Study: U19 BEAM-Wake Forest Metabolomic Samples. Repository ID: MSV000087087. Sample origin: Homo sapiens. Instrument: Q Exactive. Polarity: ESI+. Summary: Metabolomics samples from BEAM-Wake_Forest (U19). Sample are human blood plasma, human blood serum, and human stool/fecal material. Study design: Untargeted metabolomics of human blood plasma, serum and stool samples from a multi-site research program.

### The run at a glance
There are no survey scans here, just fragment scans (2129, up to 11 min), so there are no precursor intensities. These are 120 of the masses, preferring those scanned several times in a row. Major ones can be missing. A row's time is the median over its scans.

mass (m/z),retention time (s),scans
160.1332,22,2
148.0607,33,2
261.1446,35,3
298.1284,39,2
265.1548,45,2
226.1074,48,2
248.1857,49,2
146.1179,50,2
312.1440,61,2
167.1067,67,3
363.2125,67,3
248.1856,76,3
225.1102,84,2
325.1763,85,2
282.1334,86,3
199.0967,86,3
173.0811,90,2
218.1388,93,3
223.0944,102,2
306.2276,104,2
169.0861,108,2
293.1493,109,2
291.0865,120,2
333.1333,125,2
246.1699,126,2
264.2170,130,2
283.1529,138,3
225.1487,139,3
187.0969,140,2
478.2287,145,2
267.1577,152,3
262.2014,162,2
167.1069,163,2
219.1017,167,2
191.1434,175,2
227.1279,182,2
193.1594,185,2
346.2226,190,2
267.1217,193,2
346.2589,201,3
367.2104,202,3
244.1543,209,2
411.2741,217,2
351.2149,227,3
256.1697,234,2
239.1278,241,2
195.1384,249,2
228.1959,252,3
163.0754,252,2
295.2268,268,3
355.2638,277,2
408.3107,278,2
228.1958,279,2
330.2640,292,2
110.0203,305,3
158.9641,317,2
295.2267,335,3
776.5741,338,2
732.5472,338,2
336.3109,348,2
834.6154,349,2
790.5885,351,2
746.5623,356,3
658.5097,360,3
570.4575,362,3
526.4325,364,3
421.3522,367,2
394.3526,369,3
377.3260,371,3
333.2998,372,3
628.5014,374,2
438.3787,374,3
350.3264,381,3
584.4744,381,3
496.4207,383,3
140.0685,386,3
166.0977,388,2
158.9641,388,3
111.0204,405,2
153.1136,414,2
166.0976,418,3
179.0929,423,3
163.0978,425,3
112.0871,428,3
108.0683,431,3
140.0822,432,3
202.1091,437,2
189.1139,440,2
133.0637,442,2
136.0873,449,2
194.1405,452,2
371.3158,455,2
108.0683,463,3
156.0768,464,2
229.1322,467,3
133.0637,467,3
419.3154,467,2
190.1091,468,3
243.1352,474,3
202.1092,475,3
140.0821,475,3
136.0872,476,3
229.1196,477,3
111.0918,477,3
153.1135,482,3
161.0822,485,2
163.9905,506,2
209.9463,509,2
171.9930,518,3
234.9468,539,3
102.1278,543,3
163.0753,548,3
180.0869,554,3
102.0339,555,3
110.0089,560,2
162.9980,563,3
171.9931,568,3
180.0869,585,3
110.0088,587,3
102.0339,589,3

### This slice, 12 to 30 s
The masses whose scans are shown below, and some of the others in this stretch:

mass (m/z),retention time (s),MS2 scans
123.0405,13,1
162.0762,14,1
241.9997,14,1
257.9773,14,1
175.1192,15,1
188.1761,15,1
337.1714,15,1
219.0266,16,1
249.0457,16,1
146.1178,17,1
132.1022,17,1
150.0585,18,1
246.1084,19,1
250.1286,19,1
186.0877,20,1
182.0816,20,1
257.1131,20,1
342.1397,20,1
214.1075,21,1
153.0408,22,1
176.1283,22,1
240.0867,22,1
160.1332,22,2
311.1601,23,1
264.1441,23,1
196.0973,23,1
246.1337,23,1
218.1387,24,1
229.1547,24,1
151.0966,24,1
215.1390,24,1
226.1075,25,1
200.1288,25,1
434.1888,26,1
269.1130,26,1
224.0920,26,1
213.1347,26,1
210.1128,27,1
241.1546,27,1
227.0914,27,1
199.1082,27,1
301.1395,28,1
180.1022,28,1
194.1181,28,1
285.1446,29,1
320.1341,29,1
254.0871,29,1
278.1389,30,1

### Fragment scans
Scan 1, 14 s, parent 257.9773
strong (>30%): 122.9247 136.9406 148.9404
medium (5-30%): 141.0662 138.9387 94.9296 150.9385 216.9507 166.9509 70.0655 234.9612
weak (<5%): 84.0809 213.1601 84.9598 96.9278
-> Reads as inorganic or metal-containing ion. (p = 0.80)

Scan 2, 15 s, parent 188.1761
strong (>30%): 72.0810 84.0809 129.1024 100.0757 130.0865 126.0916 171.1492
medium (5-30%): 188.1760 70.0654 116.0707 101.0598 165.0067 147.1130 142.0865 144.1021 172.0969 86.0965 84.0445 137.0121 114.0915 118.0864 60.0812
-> Tentatively N1-Acetylspermidine, CC(=O)NCCCNCCCCN (C9H21N3O, [M+H]+). (p = 0.64).
Peak formulas, by exact mass: 188.1760: C9H22N3O+ precursor; 171.1492: C9H19N2O+ loss of NH3; 129.1024: C6H13N2O+ loss of C3H9N; 114.0915: C6H12NO+ loss of C3H10N2; 100.0757: C5H10NO+ loss of C4H12N2; 86.0965: C5H12N+ loss of C4H10N2O; 84.0809: C5H10N+ loss of C4H12N2O; 84.0445: C4H6NO+; 72.0810: C4H10N+ loss of C5H12N2O; 70.0654: C4H8N+ loss of C5H14N2O; 60.0812: C3H10N+ loss of C6H12N2O
Structure candidates for C9H21N3O [M+H]+, most likely first: N1-Acetylspermidine, CC(=O)NCCCNCCCCN 0.64; N8-Acetylspermidine, CC(=O)NCCCCNCCCN 0.03; not listed 0.33

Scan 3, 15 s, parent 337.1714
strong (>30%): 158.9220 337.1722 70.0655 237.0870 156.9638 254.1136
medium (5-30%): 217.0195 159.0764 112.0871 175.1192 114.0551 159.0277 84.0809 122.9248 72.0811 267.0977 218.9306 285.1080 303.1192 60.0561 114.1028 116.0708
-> Ion C12H25N4O7+, likely [M+H]+ of C12H24N4O7; structure open. (p = 0.93).
Peak formulas, by exact mass: 337.1722: C12H25N4O7+ precursor; 254.1136: C11H16N3O4+; 237.0870: C11H13N2O4+; 175.1192: C6H15N4O2+ loss of C6H10O5; 159.0764: C6H11N2O3+ loss of C6H14N2O4; 159.0277: C4H5N3O4+•; 116.0708: C5H10NO2+; 114.1028: C5H12N3+; 114.0551: C5H8NO2+; 112.0871: C5H10N3+; 84.0809: C5H10N+; 72.0811: C4H10N+; 70.0655: C4H8N+

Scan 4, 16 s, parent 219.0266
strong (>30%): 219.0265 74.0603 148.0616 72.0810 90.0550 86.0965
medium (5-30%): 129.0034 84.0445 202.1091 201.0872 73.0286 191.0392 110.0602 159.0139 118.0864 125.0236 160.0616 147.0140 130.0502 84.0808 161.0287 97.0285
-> Small ions: 130.0502 C5H8NO3+, 125.0236 C6H5O3+, 97.0285 C5H5O2+, 90.0550 C3H8NO2+, 84.0445 C4H6NO+, 74.0603 C3H8NO+, 73.0286 C3H5O2+. Commonly read as 84.0445 (glutamate or glutamine fragment), though other structures fit. No confident formula. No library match.

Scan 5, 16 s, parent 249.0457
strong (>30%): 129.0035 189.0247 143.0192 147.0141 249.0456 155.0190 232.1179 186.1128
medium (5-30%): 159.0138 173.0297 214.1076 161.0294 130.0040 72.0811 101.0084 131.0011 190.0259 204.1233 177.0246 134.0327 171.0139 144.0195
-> Losses from the precursor: C2H4O2 to 189.0247. No confident formula. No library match.

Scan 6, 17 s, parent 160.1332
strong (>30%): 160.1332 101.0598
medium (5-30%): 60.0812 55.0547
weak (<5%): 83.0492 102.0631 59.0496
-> Ion formula C8H18NO2+; adduct and structure open. (p = 1.00).
Peak formulas, by exact mass: 160.1332: C8H18NO2+ precursor; 101.0598: C5H9O2+ loss of C3H9N; 83.0492: C5H7O+; 60.0812: C3H10N+ loss of C5H8O2; 55.0547: C4H7+ loss of C4H11NO2

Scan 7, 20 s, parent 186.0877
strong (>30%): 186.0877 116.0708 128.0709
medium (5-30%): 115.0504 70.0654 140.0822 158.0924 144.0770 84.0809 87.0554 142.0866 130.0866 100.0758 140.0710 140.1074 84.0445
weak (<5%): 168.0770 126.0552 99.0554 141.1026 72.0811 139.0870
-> Tentative composition C7H12N3O3+. (p = 0.81).
Peak formulas, by exact mass: 186.0877: C7H12N3O3+ precursor; 168.0770: C7H10N3O2+ loss of H2O; 158.0924: C6H12N3O2+ loss of CO; 144.0770: C5H10N3O2+ loss of C2H2O; 140.0822: C6H10N3O+ loss of CH2O2; 130.0866: C6H12NO2+ loss of CN2O; 128.0709: C6H10NO2+ loss of CH2N2O; 126.0552: C6H8NO2+ loss of CH4N2O; 116.0708: C5H10NO2+ loss of C2H2N2O; 115.0504: C4H7N2O2+ loss of C3H5NO; 100.0758: C5H10NO+ loss of C2H2N2O2; 99.0554: C4H7N2O+ loss of C3H5NO2; 87.0554: C3H7N2O+ loss of C4H5NO2; 84.0809: C5H10N+ loss of C2H2N2O3; 84.0445: C4H6NO+ loss of C3H6N2O2; 72.0811: C4H10N+ loss of C3H2N2O3; 70.0654: C4H8N+ loss of C3H4N2O3
Structure candidates for C7H11N3O3 [M+H]+, most likely first: N=C(N)C(=O)N1CCCC1C(=O)O (in silico) 0.11; not listed 0.89

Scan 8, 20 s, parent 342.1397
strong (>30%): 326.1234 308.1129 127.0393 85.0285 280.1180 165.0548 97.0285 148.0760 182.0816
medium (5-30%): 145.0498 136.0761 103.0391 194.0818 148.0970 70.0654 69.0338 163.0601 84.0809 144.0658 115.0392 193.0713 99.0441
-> Ion formula C12H24NO10+; adduct and structure open. (p = 0.99).
Peak formulas, by exact mass: 194.0818: C10H12NO3+; 193.0713: C7H13O6+ loss of C5H11NO4; 182.0816: C9H12NO3+; 165.0548: C9H9O3+; 163.0601: C6H11O5+ loss of C6H13NO5; 145.0498: C6H9O4+ loss of C6H15NO6; 127.0393: C6H7O3+; 115.0392: C5H7O3+; 103.0391: C4H7O3+; 99.0441: C5H7O2+; 97.0285: C5H5O2+; 85.0285: C4H5O2+; 69.0338: C4H5O+

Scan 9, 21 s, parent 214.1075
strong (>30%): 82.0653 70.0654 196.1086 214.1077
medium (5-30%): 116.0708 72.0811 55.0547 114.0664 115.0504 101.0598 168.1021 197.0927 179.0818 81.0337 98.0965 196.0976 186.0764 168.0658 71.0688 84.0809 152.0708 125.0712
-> Ion C10H16NO4+, likely [M+H]+ of C10H15NO4; structure open. (p = 0.81).
Peak formulas, by exact mass: 214.1077: C10H16NO4+ precursor; 196.0976: C10H14NO3+ loss of H2O; 186.0764: C8H12NO4+ loss of C2H4; 168.1021: C9H14NO2+ loss of CH2O2; 168.0658: C8H10NO3+ loss of C2H6O; 152.0708: C8H10NO2+ loss of C2H6O2; 116.0708: C5H10NO2+ loss of C5H6O2; 101.0598: C5H9O2+ loss of C5H7NO2; 98.0965: C6H12N+ loss of C4H4O4; 84.0809: C5H10N+ loss of C5H6O4; 82.0653: C5H8N+ loss of C5H8O4; 81.0337: C5H5O+ loss of C5H11NO3; 72.0811: C4H10N+ loss of C6H6O4; 70.0654: C4H8N+ loss of C6H8O4; 55.0547: C4H7+ loss of C6H9NO4

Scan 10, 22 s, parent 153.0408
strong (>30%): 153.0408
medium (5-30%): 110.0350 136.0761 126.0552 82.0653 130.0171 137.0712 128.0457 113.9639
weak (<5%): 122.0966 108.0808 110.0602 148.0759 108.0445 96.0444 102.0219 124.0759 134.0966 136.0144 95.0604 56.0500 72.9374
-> Ion C5H5N4O2+, likely [M+H]+ of C5H4N4O2; structure open.

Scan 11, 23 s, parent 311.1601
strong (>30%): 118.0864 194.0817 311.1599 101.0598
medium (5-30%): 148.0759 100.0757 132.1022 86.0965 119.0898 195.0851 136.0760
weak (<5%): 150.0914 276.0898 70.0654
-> Tentative composition C15H23N2O5+. Another ion of the same compound would help confirm this. (p = 0.76).
Peak formulas, by exact mass: 311.1599: C15H23N2O5+ precursor; 194.0817: C10H12NO3+ loss of C5H11NO2; 150.0914: C9H12NO+ loss of C6H11NO4; 148.0759: C9H10NO+ loss of C6H13NO4; 136.0760: C8H10NO+ loss of C7H13NO4; 132.1022: C6H14NO2+ loss of C9H9NO3; 118.0864: C5H12NO2+ loss of C10H11NO3; 101.0598: C5H9O2+; 100.0757: C5H10NO+; 86.0965: C5H12N+

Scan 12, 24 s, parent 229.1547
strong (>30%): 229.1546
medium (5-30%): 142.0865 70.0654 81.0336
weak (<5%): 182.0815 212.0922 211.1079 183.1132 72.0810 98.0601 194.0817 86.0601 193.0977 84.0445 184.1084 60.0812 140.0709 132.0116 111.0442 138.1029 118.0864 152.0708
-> Ion C11H21N2O3+, likely [M+H]+ of C11H20N2O3; structure open. (p = 0.82).
Peak formulas, by exact mass: 229.1546: C11H21N2O3+ precursor; 183.1132: C9H15N2O2+ loss of C2H6O; 152.0708: C8H10NO2+; 142.0865: C7H12NO2+ loss of C4H9NO; 140.0709: C7H10NO2+ loss of C4H11NO; 118.0864: C5H12NO2+ loss of C6H9NO; 111.0442: C6H7O2+ loss of C5H14N2O; 98.0601: C5H8NO+ loss of C6H13NO2; 86.0601: C4H8NO+ loss of C7H13NO2; 84.0445: C4H6NO+ loss of C7H15NO2; 81.0336: C5H5O+ loss of C6H16N2O2; 72.0810: C4H10N+ loss of C7H11NO3; 70.0654: C4H8N+ loss of C7H13NO3; 60.0812: C3H10N+ loss of C8H11NO3

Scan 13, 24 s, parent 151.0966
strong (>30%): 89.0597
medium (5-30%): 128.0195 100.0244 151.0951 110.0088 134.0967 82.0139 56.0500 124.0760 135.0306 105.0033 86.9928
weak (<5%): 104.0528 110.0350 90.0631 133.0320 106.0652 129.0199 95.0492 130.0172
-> [M+H]+ of C6H14O4, probably Triethylene glycol, OCCOCCOCCO. (p = 0.76). Class: Organooxygen compounds.
Peak formulas, by exact mass: 151.0951: C6H15O4+ precursor; 89.0597: C4H9O2+ loss of C2H6O2
Structure candidates for C6H14O4 [M+H]+, most likely first: Triethylene glycol, OCCOCCOCCO 0.76; not listed 0.24

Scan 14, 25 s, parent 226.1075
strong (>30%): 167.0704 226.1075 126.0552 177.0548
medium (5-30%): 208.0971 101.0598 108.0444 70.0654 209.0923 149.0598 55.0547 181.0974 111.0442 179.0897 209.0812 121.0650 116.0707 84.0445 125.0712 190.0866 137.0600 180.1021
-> Ion formula C11H16NO4+; adduct and structure open. (p = 0.99).
Peak formulas, by exact mass: 226.1075: C11H16NO4+ precursor; 209.0812: C11H13O4+ loss of NH3; 208.0971: C11H14NO3+ loss of H2O; 190.0866: C11H12NO2+ loss of 2 H2O; 180.1021: C10H14NO2+ loss of CH2O2; 177.0548: C10H9O3+; 167.0704: C9H11O3+ loss of C2H5NO; 149.0598: C9H9O2+ loss of C2H7NO2; 137.0600: C8H9O2+ loss of C3H7NO2; 126.0552: C6H8NO2+ loss of C5H8O2; 121.0650: C8H9O+ loss of C3H7NO3; 116.0707: C5H10NO2+ loss of C6H6O2; 111.0442: C6H7O2+ loss of C5H9NO2; 108.0444: C6H6NO+ loss of C5H10O3; 101.0598: C5H9O2+ loss of C6H7NO2; 84.0445: C4H6NO+ loss of C7H10O3; 70.0654: C4H8N+ loss of C7H8O4; 55.0547: C4H7+ loss of C7H9NO4

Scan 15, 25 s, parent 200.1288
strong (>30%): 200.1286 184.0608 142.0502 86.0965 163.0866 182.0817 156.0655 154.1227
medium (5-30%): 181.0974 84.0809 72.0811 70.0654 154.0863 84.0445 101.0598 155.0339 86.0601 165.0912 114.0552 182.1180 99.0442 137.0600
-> Tentative composition C10H18NO3+. This scan alone may not settle the call. (p = 0.79).
Peak formulas, by exact mass: 200.1286: C10H18NO3+ precursor; 182.1180: C10H16NO2+ loss of H2O; 165.0912: C10H13O2+ loss of H2O + NH3; 156.0655: C7H10NO3+ loss of C3H8; 154.1227: C9H16NO+ loss of CH2O2; 154.0863: C8H12NO2+ loss of C2H6O; 142.0502: C6H8NO3+ loss of C4H10; 137.0600: C8H9O2+; 114.0552: C5H8NO2+ loss of C5H10O; 101.0598: C5H9O2+ loss of C5H9NO; 99.0442: C5H7O2+ loss of C5H11NO; 86.0965: C5H12N+ loss of C5H6O3; 86.0601: C4H8NO+ loss of C6H10O2; 84.0809: C5H10N+ loss of C5H8O3; 84.0445: C4H6NO+ loss of C6H12O2; 72.0811: C4H10N+ loss of C6H8O3; 70.0654: C4H8N+ loss of C6H10O3

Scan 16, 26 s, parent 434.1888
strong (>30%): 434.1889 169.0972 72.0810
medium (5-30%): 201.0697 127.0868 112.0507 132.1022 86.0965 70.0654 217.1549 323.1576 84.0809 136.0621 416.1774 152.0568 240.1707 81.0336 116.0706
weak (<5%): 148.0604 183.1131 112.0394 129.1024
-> Ion C17H32N5O4S2+, likely [M+H]+ of C17H31N5O4S2; structure open. This scan alone may not settle the call. (p = 0.81).
Peak formulas, by exact mass: 434.1889: C17H32N5O4S2+ precursor; 323.1576: C12H27N4O2S2+ loss of C5H5NO2; 240.1707: C12H22N3O2+ loss of C5H10N2O2S2; 217.1549: C10H21N2O3+; 183.1131: C9H15N2O2+; 169.0972: C8H13N2O2+; 148.0604: C5H10NO4+; 136.0621: C5H6N5+; 132.1022: C6H14NO2+; 129.1024: C6H13N2O+; 127.0868: C6H11N2O+; 116.0706: C5H10NO2+; 112.0507: C4H6N3O+; 112.0394: C5H6NO2+; 86.0965: C5H12N+; 84.0809: C5H10N+; 81.0336: C5H5O+; 72.0810: C4H10N+; 70.0654: C4H8N+

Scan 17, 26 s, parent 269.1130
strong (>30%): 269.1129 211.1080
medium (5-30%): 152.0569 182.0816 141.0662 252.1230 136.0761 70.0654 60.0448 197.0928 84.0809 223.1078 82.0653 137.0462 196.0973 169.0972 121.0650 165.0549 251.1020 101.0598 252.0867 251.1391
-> [M+H]+ of C12H16N2O5; probably Ser-Tyr, NC(CO)C(=O)NC(Cc1ccc(O)cc1)C(=O)O or a near isomer. (p = 0.81). Class: Carboxylic acids and derivatives.
Peak formulas, by exact mass: 269.1129: C12H17N2O5+ precursor; 252.0867: C12H14NO5+ loss of NH3; 251.1020: C12H15N2O4+ loss of H2O; 223.1078: C11H15N2O3+ loss of CH2O2; 211.1080: C10H15N2O3+ loss of C2H2O2; 197.0928: C9H13N2O3+ loss of C3H4O2; 196.0973: C10H14NO3+ loss of C2H3NO2; 182.0816: C9H12NO3+ loss of C3H5NO2; 169.0972: C8H13N2O2+ loss of C4H4O3; 165.0549: C9H9O3+ loss of C3H8N2O2; 141.0662: C6H9N2O2+ loss of C6H8O3; 136.0761: C8H10NO+ loss of C4H7NO4; 121.0650: C8H9O+ loss of C4H8N2O4; 101.0598: C5H9O2+ loss of C7H8N2O3; 84.0809: C5H10N+ loss of C7H7NO5; 82.0653: C5H8N+ loss of C7H9NO5; 70.0654: C4H8N+ loss of C8H9NO5; 60.0448: C2H6NO+
Structure candidates for C12H16N2O5 [M+H]+, most likely first: Ser-Tyr, NC(CO)C(=O)NC(Cc1ccc(O)cc1)C(=O)O 0.34; not listed 0.66

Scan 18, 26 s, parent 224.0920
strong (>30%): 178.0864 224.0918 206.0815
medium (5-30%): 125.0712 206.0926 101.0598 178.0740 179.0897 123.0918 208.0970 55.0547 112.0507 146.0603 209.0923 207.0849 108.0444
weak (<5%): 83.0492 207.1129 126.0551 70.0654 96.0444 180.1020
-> Ion C11H14NO4+, likely [M+H]+ of C11H13NO4; structure open. (p = 0.81).
Peak formulas, by exact mass: 224.0918: C11H14NO4+ precursor; 206.0815: C11H12NO3+ loss of H2O; 178.0864: C10H12NO2+ loss of CH2O2; 146.0603: C9H8NO+ loss of C2H6O3; 126.0551: C6H8NO2+ loss of C5H6O2; 108.0444: C6H6NO+ loss of C5H8O3; 101.0598: C5H9O2+ loss of C6H5NO2; 96.0444: C5H6NO+ loss of C6H8O3; 83.0492: C5H7O+ loss of C6H7NO3; 70.0654: C4H8N+ loss of C7H6O4; 55.0547: C4H7+ loss of C7H7NO4

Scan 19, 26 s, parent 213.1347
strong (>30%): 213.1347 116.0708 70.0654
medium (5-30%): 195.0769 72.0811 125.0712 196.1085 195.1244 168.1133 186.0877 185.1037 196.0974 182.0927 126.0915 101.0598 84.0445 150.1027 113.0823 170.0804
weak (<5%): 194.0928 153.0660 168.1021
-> Ion C9H17N4O2+, likely [M+H]+ of C9H16N4O2; structure open. (p = 0.83).
Peak formulas, by exact mass: 213.1347: C9H17N4O2+ precursor; 196.1085: C9H14N3O2+ loss of NH3; 195.1244: C9H15N4O+ loss of H2O; 185.1037: C7H13N4O2+ loss of C2H4; 182.0927: C8H12N3O2+ loss of CH5N; 170.0804: C6H10N4O2+•; 168.1133: C8H14N3O+ loss of CH3NO; 153.0660: C7H9N2O2+ loss of C2H8N2; 150.1027: C8H12N3+ loss of CH5NO2; 126.0915: C7H12NO+ loss of C2H5N3O; 125.0712: C6H9N2O+ loss of C3H8N2O; 116.0708: C5H10NO2+ loss of C4H7N3; 113.0823: C4H9N4+ loss of C5H8O2; 101.0598: C5H9O2+ loss of C4H8N4; 84.0445: C4H6NO+ loss of C5H11N3O; 72.0811: C4H10N+ loss of C5H7N3O2; 70.0654: C4H8N+ loss of C5H9N3O2

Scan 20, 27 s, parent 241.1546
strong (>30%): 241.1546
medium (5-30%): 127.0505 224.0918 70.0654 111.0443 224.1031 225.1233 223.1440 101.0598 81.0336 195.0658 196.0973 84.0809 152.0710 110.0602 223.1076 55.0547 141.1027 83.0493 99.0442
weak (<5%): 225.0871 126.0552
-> Ion C12H21N2O3+, likely [M+NH4]+ of C12H17NO3; structure open. This scan alone may not settle the call. (p = 0.79).
Peak formulas, by exact mass: 241.1546: C12H21N2O3+ precursor; 225.1233: C11H17N2O3+ loss of CH4; 223.1440: C12H19N2O2+ loss of H2O; 196.0973: C10H14NO3+ loss of C2H7N; 152.0710: C8H10NO2+ loss of C4H11NO; 141.1027: C7H13N2O+ loss of C5H8O2; 127.0505: C5H7N2O2+ loss of C7H14O; 126.0552: C6H8NO2+ loss of C6H13NO; 111.0443: C6H7O2+ loss of C6H14N2O; 110.0602: C6H8NO+ loss of C6H13NO2; 101.0598: C5H9O2+ loss of C7H12N2O; 99.0442: C5H7O2+ loss of C7H14N2O; 84.0809: C5H10N+ loss of C7H11NO3; 83.0493: C5H7O+ loss of C7H14N2O2; 81.0336: C5H5O+ loss of C7H16N2O2; 70.0654: C4H8N+ loss of C8H13NO3; 55.0547: C4H7+ loss of C8H14N2O3
Structure candidates for C12H17NO3 [M+NH4]+, most likely first: Rimiterol, Oc1ccc(C(O)C2CCCCN2)cc1O 0.12; not listed 0.88

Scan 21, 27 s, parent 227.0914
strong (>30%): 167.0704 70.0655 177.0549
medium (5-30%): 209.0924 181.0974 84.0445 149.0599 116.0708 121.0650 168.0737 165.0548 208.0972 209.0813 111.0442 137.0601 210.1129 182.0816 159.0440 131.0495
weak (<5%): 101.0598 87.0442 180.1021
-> Losses from the precursor: C2H4O2 to 167.0704. Small ions: 167.0704 C9H11O3+, 137.0601 C8H9O2+, 121.0650 C8H9O+, 116.0708 C5H10NO2+, 111.0442 C6H7O2+, 84.0445 C4H6NO+, 70.0655 C4H8N+. Commonly read as 84.0445 (glutamate or glutamine fragment), 70.0655 (proline immonium), though other structures fit. No confident formula. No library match.

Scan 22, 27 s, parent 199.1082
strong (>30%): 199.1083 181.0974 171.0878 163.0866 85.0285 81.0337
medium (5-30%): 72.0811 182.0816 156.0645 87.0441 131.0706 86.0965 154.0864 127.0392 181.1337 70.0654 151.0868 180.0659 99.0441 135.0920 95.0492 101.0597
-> Losses from the precursor: NH3 to 182.0816, H2O to 181.0974, 2 H2O to 163.0866, CH3NO to 154.0864. Small ions: 171.0878 C6H11N4O2+, 154.0864 C8H12NO2+, 151.0868 C8H11N2O+, 135.0920 C8H11N2+, 131.0706 C6H11O3+, 127.0392 C6H7O3+, 101.0597 C5H9O2+, 99.0441 C5H7O2+, 95.0492 C6H7O+, 87.0441 C4H7O2+, 86.0965 C5H12N+, 85.0285 C4H5O2+, 81.0337 C5H5O+, 72.0811 C4H10N+, 70.0654 C4H8N+. Commonly read as 86.0965 (leucine or isoleucine immonium), 70.0654 (proline immonium), though other structures fit. No confident formula. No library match.

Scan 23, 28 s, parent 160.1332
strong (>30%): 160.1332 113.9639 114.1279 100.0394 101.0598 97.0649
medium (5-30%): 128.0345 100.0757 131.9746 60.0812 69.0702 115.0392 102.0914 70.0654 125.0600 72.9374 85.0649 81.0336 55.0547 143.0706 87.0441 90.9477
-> Tentative composition C8H18NO2+. (p = 0.87).
Peak formulas, by exact mass: 160.1332: C8H18NO2+ precursor; 114.1279: C7H16N+ loss of CH2O2; 102.0914: C5H12NO+ loss of C3H6O; 101.0598: C5H9O2+ loss of C3H9N; 100.0757: C5H10NO+ loss of C3H8O; 97.0649: C6H9O+; 87.0441: C4H7O2+ loss of C4H11N; 85.0649: C5H9O+ loss of C3H9NO; 81.0336: C5H5O+; 70.0654: C4H8N+ loss of C4H10O2; 69.0702: C5H9+ loss of C3H9NO2; 60.0812: C3H10N+ loss of C5H8O2; 55.0547: C4H7+ loss of C4H11NO2

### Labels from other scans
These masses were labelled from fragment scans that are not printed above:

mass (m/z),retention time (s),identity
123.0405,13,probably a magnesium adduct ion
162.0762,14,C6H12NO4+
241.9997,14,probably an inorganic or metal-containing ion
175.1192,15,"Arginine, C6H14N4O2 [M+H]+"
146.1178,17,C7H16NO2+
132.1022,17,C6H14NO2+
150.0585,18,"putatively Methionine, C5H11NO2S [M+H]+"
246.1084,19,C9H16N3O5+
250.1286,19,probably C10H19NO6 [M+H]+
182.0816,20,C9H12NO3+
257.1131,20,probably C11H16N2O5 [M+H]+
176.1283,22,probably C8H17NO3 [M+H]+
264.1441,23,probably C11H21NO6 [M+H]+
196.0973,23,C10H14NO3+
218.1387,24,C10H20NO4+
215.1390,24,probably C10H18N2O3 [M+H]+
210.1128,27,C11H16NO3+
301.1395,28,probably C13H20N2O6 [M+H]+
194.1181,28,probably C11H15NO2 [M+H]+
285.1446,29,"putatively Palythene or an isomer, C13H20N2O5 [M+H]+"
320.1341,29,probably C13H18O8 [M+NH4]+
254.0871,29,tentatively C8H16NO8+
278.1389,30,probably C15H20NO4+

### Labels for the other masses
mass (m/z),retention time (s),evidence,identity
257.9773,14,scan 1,probably an inorganic or metal-containing ion
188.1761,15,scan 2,"tentatively N1-Acetylspermidine, C9H21N3O [M+H]+"
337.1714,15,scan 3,probably C12H24N4O7 [M+H]+
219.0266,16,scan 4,not assigned
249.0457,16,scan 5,not assigned
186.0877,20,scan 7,tentatively C7H12N3O3+
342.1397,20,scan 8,C12H24NO10+
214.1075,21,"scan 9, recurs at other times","probably C10H15NO4 [M+H]+ (perhaps background, or a peak's tail)"
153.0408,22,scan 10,probably C5H4N4O2 [M+H]+
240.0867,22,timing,probably [M+H-NH3]+ of the molecule that gives 257.1131 (C11H16N2O5)
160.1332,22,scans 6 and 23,C8H18NO2+
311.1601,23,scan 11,tentatively C15H23N2O5+
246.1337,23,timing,probably [M+H-H2O]+ of the molecule that gives 264.1441 (C11H21NO6)
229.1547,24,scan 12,probably C11H20N2O3 [M+H]+
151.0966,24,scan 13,"likely Triethylene glycol, C6H14O4 [M+H]+, usually a lab contaminant"
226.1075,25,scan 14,C11H16NO4+
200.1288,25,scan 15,tentatively C10H18NO3+
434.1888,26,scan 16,probably C17H31N5O4S2 [M+H]+
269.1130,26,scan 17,"likely Ser-Tyr or an isomer, C12H16N2O5 [M+H]+"
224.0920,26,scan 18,probably C11H13NO4 [M+H]+
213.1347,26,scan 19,probably C9H16N4O2 [M+H]+
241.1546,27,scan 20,probably C12H17NO3 [M+NH4]+
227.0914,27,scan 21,not assigned
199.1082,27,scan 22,not assigned
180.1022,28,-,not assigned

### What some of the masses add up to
- At 20 s, 2 masses probably come from one molecule, C11H16N2O5: 257.1131 [M+H]+ and 240.0867 [M+H-NH3]+.
- At 23 s, 2 masses probably come from one molecule, C11H21NO6: 264.1441 [M+H]+ and 246.1337 [M+H-H2O]+.